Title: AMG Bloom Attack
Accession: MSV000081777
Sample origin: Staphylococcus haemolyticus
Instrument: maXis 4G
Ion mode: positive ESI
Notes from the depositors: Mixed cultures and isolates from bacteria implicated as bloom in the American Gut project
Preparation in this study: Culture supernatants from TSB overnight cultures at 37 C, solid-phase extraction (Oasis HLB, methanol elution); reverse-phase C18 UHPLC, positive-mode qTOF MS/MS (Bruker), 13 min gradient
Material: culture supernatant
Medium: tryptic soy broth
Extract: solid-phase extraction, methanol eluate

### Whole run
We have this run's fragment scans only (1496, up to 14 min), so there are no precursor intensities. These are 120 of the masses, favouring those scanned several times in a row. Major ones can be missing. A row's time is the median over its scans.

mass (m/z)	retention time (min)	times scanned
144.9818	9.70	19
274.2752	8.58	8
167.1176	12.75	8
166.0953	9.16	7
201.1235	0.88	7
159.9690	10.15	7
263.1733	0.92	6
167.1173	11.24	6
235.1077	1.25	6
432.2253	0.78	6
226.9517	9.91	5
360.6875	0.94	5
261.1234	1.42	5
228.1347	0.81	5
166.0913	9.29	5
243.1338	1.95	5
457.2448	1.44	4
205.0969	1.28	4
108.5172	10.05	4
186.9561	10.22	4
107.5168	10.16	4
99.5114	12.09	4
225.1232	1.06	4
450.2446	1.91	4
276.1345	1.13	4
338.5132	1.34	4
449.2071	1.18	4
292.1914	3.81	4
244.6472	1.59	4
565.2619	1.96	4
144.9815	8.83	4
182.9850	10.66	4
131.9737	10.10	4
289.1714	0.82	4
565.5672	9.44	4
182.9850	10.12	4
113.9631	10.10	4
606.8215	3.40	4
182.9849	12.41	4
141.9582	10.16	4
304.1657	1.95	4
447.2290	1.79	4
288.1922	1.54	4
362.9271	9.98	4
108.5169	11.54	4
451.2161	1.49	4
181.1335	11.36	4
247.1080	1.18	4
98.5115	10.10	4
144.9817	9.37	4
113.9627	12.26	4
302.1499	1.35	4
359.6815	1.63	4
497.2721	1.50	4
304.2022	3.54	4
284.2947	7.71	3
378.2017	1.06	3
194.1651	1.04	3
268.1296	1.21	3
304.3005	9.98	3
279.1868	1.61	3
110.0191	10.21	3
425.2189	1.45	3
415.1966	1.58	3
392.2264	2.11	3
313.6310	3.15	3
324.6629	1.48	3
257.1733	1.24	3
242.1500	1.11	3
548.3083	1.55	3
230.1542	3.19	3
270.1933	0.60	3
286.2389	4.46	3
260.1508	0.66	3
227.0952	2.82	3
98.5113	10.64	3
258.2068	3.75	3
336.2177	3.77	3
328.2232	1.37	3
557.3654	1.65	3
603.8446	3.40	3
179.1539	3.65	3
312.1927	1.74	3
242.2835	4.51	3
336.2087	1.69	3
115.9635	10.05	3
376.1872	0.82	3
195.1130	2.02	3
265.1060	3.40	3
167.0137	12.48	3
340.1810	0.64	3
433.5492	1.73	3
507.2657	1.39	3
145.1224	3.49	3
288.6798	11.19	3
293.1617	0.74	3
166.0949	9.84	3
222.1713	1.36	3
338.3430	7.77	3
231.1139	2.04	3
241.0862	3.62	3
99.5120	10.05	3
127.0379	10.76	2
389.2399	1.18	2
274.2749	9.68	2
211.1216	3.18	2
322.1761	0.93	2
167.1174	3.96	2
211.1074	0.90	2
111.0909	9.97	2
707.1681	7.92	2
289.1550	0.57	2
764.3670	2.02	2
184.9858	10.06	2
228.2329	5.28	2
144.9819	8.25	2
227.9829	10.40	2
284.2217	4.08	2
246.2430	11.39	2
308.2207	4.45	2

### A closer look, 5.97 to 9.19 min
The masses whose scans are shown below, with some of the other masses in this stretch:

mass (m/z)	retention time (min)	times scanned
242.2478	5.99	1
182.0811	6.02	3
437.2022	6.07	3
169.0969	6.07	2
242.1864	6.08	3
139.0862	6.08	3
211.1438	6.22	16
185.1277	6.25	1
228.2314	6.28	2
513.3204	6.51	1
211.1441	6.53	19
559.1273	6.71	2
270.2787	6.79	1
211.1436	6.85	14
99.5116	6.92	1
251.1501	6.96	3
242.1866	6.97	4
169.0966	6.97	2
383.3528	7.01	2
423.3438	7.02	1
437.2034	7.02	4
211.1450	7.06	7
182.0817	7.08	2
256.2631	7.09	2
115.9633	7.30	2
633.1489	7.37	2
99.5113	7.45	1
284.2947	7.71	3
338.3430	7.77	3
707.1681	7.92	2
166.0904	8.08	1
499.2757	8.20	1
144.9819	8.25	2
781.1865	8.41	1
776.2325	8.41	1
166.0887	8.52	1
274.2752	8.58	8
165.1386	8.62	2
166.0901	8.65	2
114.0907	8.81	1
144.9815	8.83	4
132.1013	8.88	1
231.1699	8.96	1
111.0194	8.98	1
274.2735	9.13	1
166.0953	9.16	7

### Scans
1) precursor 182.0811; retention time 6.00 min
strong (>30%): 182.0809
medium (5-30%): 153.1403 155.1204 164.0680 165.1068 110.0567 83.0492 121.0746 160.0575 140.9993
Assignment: Composition C9H12NO3+; not identified further. A better scan would help confirm this.

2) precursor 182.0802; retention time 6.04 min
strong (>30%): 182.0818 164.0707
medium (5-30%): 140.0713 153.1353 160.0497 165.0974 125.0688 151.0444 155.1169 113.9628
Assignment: Composition C9H12NO3+; not identified further. A better scan would help confirm this.

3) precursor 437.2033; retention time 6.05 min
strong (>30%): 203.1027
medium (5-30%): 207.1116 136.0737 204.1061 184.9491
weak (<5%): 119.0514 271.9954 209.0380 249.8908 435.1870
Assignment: Ion C20H29N4O7+, likely [M+H]+ of C20H28N4O7; structure open.
Peaks: 207.1116 C11H15N2O2+; 203.1027 C8H15N2O4+
Candidates for C20H28N4O7 [M+H]+, with the chance of each: CC(N)C(=O)NC(Cc1ccc(O)cc1)C(=O)N1CCCC1C(=O)NC(CO)C(=O)O (in silico) 21%; none of these 79%

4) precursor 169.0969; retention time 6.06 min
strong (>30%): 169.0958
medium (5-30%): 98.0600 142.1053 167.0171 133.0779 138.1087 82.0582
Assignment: Best ion formula, uncertain: C8H13N2O2+.

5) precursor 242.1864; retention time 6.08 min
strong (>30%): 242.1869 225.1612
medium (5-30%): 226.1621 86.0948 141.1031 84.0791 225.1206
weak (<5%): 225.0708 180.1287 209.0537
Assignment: Composition C12H24N3O2+; not identified further. A better scan would help confirm this.
Peaks: 242.1869 C12H24N3O2+ precursor; 225.1612 C12H21N2O2+ loss of NH3; 141.1031 C7H13N2O+; 86.0948 C5H12N+; 84.0791 C5H10N+

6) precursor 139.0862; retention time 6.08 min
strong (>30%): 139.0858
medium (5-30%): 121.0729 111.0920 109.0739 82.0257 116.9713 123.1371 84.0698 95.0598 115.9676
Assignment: Composition C7H11N2O+; not identified further. A better scan would help confirm this.

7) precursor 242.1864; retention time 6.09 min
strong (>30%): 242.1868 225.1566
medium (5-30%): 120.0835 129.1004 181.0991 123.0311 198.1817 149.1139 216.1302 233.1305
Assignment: Composition C12H24N3O2+; not identified further. A better scan would help confirm this.

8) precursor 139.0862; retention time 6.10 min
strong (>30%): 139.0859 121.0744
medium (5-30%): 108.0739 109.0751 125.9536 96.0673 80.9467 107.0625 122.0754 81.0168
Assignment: Ion C7H11N2O+, likely [M+H]+ of C7H10N2O; structure open.
Peaks: 139.0859 C7H11N2O+ precursor; 121.0744 C7H9N2+ loss of H2O; 109.0751 C6H9N2+ loss of CH2O
Candidates for C7H10N2O [M+H]+, with the chance of each: 1-hydroxy-N,3-dimethylpyridin-2-imine, CN=c1c(C)cccn1O 26%; 7-methyl-6,7-dihydro-5H-pyrrolo[1,2-a]imidazol-6-ol, CC1c2nccn2CC1O 6%; CCc1cncc(CO)n1 (in silico) 3%; none of these 65%

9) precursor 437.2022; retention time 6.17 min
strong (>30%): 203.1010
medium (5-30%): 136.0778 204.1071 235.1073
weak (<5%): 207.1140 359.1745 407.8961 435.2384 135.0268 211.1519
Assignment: Ion C20H29N4O7+, likely [M+H]+ of C20H28N4O7; structure open. A better scan would help confirm this.
Peaks: 235.1073 C12H15N2O3+; 207.1140 C11H15N2O2+; 203.1010 C8H15N2O4+
Candidates for C20H28N4O7 [M+H]+, with the chance of each: CC(N)C(=O)NC(Cc1ccc(O)cc1)C(=O)N1CCCC1C(=O)NC(CO)C(=O)O (in silico) 17%; none of these 83%

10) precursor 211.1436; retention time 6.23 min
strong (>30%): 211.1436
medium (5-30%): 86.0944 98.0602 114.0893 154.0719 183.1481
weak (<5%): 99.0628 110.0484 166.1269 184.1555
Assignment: Composition C11H19N2O2+; not identified further.

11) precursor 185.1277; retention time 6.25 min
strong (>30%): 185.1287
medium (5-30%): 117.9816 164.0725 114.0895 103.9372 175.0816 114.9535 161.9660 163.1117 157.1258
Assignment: Best ion formula, uncertain: C9H17N2O2+. A better scan would help confirm this.

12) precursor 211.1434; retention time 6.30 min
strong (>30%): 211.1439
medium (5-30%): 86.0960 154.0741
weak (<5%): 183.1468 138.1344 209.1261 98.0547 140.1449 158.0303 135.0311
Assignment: [M+H]+ of C11H18N2O2; a weak lead is Cyclo(proline-leucine), CC(C)CC1NC(=O)C2CCCN2C1=O or something close to it. A better scan would help confirm this.
Peaks: 211.1439 C11H19N2O2+ precursor; 183.1468 C10H19N2O+ loss of CO; 86.0960 C5H12N+
Candidates for C11H18N2O2 [M+H]+, with the chance of each: Cyclo(proline-leucine), CC(C)CC1NC(=O)C2CCCN2C1=O 39%; CCCCC1NC(=O)C2CCCN2C1=O 5%; none of these 56%

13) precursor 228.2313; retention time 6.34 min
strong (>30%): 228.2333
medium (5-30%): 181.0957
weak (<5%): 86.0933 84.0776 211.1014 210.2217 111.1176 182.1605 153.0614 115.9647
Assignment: Best ion formula, uncertain: C14H30NO+. A better scan would help confirm this.

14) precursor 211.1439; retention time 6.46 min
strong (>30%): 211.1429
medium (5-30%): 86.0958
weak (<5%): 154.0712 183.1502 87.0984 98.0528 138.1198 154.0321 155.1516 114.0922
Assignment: Ion C11H19N2O2+, likely [M+H]+ of C11H18N2O2; structure open.

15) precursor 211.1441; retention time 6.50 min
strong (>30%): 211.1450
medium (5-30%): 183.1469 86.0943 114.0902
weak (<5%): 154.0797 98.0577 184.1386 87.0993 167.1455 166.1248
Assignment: [M+H]+ of C11H18N2O2; a weak lead is Cyclo(proline-leucine), CC(C)CC1NC(=O)C2CCCN2C1=O or something close to it.

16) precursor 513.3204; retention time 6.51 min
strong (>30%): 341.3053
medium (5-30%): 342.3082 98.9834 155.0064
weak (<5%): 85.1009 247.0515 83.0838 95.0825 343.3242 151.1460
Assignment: Probably LPG 18:0, C24H49O9P, as [M+H]+.
Peaks: 341.3053 C21H41O3+; 98.9834 H4O4P+; 85.1009 C6H13+

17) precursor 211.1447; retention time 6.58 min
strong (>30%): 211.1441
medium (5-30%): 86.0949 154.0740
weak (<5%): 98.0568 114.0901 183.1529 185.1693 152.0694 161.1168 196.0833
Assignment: [M+H]+ of C11H18N2O2; a weak lead is Cyclo(proline-leucine), CC(C)CC1NC(=O)C2CCCN2C1=O or something close to it.
Peaks: 211.1441 C11H19N2O2+ precursor; 152.0694 C8H10NO2+ loss of C3H9N; 114.0901 C6H12NO+ loss of C5H7NO; 86.0949 C5H12N+
Candidates for C11H18N2O2 [M+H]+, with the chance of each: Cyclo(proline-leucine), CC(C)CC1NC(=O)C2CCCN2C1=O 43%; CCCCC1NC(=O)C2CCCN2C1=O 8%; none of these 49%

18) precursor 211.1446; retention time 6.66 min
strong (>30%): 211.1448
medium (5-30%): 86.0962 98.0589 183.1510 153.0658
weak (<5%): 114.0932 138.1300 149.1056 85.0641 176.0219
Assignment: [M+H]+ of C11H18N2O2; a weak lead is Cyclo(proline-leucine), CC(C)CC1NC(=O)C2CCCN2C1=O or something close to it.
Peaks: 211.1448 C11H19N2O2+ precursor; 153.0658 C7H9N2O2+ loss of C4H10; 149.1056 C9H13N2+ loss of C2H6O2; 98.0589 C5H8NO+; 86.0962 C5H12N+; 85.0641 C5H9O+
Candidates for C11H18N2O2 [M+H]+, with the chance of each: Cyclo(proline-leucine), CC(C)CC1NC(=O)C2CCCN2C1=O 43%; CCCCC1NC(=O)C2CCCN2C1=O 6%; none of these 51%

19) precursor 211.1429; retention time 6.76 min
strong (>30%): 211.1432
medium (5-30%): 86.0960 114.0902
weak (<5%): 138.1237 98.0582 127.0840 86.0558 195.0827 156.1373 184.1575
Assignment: [M+H]+ of C11H18N2O2; a weak lead is Cyclo(proline-leucine), CC(C)CC1NC(=O)C2CCCN2C1=O or something close to it.
Peaks: 156.1373 C9H18NO+ loss of C2HNO; 114.0902 C6H12NO+ loss of C5H7NO; 98.0582 C5H8NO+; 86.0960 C5H12N+
Candidates for C11H18N2O2 [M+H]+, with the chance of each: Cyclo(proline-leucine), CC(C)CC1NC(=O)C2CCCN2C1=O 43%; CCCCC1NC(=O)C2CCCN2C1=O 11%; none of these 46%

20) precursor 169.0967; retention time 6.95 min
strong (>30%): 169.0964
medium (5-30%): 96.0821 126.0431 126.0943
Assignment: Ion C8H13N2O2+, likely [M+H]+ of C8H12N2O2; structure open.
Peaks: 169.0964 C8H13N2O2+ precursor; 96.0821 C6H10N+ loss of C2H3NO2
Candidates for C8H12N2O2 [M+H]+, with the chance of each: Cyclo(-Ala-Pro), CC1N=C(O)C2CCCN2C1=O 28%; Hexamethylene diisocyanate, O=C=NCCCCCCN=C=O 15%; 6-butyl-1H-pyrimidine-2,4-dione, CCCCc1cc(=O)[nH]c(=O)[nH]1 8%; none of these 49%

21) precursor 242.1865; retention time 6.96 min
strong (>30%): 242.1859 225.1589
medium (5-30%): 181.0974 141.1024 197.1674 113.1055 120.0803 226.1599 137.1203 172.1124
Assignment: Best ion formula, uncertain: C12H24N3O2+.
Peaks: 242.1859 C12H24N3O2+ precursor; 225.1589 C12H21N2O2+ loss of NH3; 141.1024 C7H13N2O+; 120.0803 C8H10N+; 113.1055 C6H13N2+

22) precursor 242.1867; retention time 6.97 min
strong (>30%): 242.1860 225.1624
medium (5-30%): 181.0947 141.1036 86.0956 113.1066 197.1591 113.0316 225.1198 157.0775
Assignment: Best ion formula, uncertain: C12H24N3O2+. A better scan would help confirm this.

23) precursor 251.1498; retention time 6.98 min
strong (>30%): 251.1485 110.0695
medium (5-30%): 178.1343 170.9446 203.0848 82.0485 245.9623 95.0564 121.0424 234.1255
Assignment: Best ion formula, uncertain: C12H19N4O2+.
Peaks: 251.1485 C12H19N4O2+ precursor; 234.1255 C12H16N3O2+ loss of NH3; 178.1343 C10H16N3+ loss of C2H3NO2; 110.0695 C5H8N3+

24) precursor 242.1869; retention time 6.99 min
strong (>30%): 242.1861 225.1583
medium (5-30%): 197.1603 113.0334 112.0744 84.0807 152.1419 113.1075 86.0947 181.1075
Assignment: Ion C12H24N3O2+, likely [M+H]+ of C12H23N3O2; structure open. A better scan would help confirm this.
Peaks: 242.1861 C12H24N3O2+ precursor; 225.1583 C12H21N2O2+ loss of NH3; 152.1419 C10H18N+ loss of C2H6N2O2; 113.1075 C6H13N2+; 113.0334 C4H5N2O2+; 112.0744 C6H10NO+; 86.0947 C5H12N+; 84.0807 C5H10N+

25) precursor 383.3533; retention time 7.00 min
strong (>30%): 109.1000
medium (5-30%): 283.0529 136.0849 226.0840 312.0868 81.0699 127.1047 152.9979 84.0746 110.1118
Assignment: Best ion formula, uncertain: C24H47O3+.
Peaks: 109.1000 C8H13+; 81.0699 C6H9+
Candidates for C24H46O3 [M+H]+, with the chance of each: 4-(oxolan-2-yl)butan-2-yl hexadecanoate, CCCCCCCCCCCCCCCC(=O)OC(C)CCC1CCCO1 8%; CCCCCCCCCCCCCCCC(=O)OC(C)C1CCC(O)CC1 (in silico) 3%; none of these 89%

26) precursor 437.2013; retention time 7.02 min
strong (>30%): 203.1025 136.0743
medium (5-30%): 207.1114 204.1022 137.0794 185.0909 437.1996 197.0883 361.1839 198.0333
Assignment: Ion C20H29N4O7+, likely [M+H]+ of C20H28N4O7; structure open.
Peaks: 437.1996 C20H29N4O7+ precursor; 361.1839 C18H25N4O4+ loss of C2H4O3; 207.1114 C11H15N2O2+; 204.1022 C12H14NO2+; 203.1025 C8H15N2O4+; 197.0883 C4H13N4O5+; 185.0909 C8H13N2O3+; 136.0743 C8H10NO+
Candidates for C20H28N4O7 [M+H]+, with the chance of each: CC(N)C(=O)NC(Cc1ccc(O)cc1)C(=O)N1CCCC1C(=O)NC(CO)C(=O)O (in silico) 21%; none of these 79%

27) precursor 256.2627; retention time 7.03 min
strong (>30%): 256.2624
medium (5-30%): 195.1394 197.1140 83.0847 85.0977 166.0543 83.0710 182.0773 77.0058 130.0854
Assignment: Best ion formula, uncertain: C16H34NO+. A better scan would help confirm this.

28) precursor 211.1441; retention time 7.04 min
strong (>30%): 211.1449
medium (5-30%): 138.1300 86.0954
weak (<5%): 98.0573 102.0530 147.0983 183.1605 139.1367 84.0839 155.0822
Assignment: Ion C11H19N2O2+, likely [M+H]+ of C11H18N2O2; structure open.

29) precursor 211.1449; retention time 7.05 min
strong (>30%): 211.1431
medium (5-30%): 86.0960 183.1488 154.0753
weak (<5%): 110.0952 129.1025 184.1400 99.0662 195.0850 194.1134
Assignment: Ion C11H19N2O2+, likely [M+H]+ of C11H18N2O2; structure open.
Peaks: 211.1431 C11H19N2O2+ precursor; 183.1488 C10H19N2O+ loss of CO; 129.1025 C6H13N2O+ loss of C5H6O; 110.0952 C7H12N+; 86.0960 C5H12N+
Candidates for C11H18N2O2 [M+H]+, with the chance of each: Cyclo(proline-leucine), CC(C)CC1NC(=O)C2CCCN2C1=O 21%; CCCCC1NC(=O)C2CCCN2C1=O 4%; none of these 75%

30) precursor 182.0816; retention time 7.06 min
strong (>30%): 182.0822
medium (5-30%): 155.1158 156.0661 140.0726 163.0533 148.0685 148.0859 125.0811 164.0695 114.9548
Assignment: Composition C9H12NO3+; not identified further. A better scan would help confirm this.

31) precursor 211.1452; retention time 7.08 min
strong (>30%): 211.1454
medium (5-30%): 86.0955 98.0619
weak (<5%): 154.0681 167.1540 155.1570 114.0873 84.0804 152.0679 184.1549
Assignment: [M+H]+ of C11H18N2O2; a weak lead is Cyclo(proline-leucine), CC(C)CC1NC(=O)C2CCCN2C1=O or something close to it.

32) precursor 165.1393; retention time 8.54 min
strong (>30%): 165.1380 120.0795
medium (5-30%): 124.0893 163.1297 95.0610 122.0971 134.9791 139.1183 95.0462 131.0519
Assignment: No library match. No formula scored well. By mass alone: 122.0971 C8H12N+, 95.0610 C5H7N2+.

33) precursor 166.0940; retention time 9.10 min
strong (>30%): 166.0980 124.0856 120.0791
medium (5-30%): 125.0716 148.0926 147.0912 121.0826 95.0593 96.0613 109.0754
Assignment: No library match. No formula scored well.

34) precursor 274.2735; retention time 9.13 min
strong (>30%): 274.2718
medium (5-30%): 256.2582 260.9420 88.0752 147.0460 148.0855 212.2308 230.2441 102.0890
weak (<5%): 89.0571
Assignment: Ion C16H36NO2+, likely [M+H]+ of C16H35NO2; structure open.

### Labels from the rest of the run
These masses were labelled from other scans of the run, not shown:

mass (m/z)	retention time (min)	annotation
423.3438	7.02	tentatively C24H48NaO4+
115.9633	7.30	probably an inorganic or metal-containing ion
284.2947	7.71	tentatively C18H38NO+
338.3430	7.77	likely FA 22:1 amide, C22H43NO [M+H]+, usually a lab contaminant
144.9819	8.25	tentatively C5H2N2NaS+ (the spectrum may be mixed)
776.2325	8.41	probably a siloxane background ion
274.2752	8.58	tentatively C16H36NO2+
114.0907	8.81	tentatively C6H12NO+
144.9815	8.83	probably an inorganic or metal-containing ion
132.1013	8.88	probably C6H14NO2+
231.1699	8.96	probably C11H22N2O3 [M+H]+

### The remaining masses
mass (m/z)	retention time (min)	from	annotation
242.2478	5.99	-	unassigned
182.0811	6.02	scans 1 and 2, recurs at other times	probably C9H12NO3+ (perhaps background, or a peak's tail)
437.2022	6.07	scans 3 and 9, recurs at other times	probably C20H28N4O7 [M+H]+ (perhaps background, or a peak's tail)
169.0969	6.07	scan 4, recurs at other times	tentatively C8H13N2O2+ (perhaps background, or a peak's tail)
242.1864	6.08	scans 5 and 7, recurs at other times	probably C12H24N3O2+ (perhaps background, or a peak's tail)
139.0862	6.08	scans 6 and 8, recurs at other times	probably C7H10N2O [M+H]+ (perhaps background, or a peak's tail)
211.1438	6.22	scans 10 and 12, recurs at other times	tentatively Cyclo(proline-leucine) or an isomer, C11H18N2O2 [M+H]+ (perhaps background, or a peak's tail)
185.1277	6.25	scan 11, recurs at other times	tentatively C9H17N2O2+ (perhaps background, or a peak's tail)
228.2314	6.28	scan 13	tentatively C14H30NO+
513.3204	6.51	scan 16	likely LPG 18:0, C24H49O9P [M+H]+
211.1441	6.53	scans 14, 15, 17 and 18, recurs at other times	tentatively Cyclo(proline-leucine) or an isomer, C11H18N2O2 [M+H]+ (perhaps background, or a peak's tail)
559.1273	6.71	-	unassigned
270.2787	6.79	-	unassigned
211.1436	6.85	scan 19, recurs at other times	tentatively Cyclo(proline-leucine) or an isomer, C11H18N2O2 [M+H]+ (perhaps background, or a peak's tail)
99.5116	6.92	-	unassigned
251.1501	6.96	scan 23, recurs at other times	tentatively C12H19N4O2+ (perhaps background, or a peak's tail)
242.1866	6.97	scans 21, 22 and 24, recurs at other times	probably C12H23N3O2 [M+H]+ (perhaps background, or a peak's tail)
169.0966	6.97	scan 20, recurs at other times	probably C8H12N2O2 [M+H]+ (perhaps background, or a peak's tail)
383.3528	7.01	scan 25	tentatively C24H47O3+
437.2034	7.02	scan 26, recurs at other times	probably C20H28N4O7 [M+H]+ (perhaps background, or a peak's tail)
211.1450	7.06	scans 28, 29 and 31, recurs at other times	tentatively Cyclo(proline-leucine) or an isomer, C11H18N2O2 [M+H]+ (perhaps background, or a peak's tail)
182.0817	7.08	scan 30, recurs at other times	probably C9H12NO3+ (perhaps background, or a peak's tail)
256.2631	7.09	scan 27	tentatively C16H34NO+
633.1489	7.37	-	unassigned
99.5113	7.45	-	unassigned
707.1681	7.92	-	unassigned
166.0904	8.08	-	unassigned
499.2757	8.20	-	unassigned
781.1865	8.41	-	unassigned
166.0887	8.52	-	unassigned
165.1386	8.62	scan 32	unassigned
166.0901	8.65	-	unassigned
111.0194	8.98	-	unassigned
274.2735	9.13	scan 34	probably C16H35NO2 [M+H]+
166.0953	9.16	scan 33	unassigned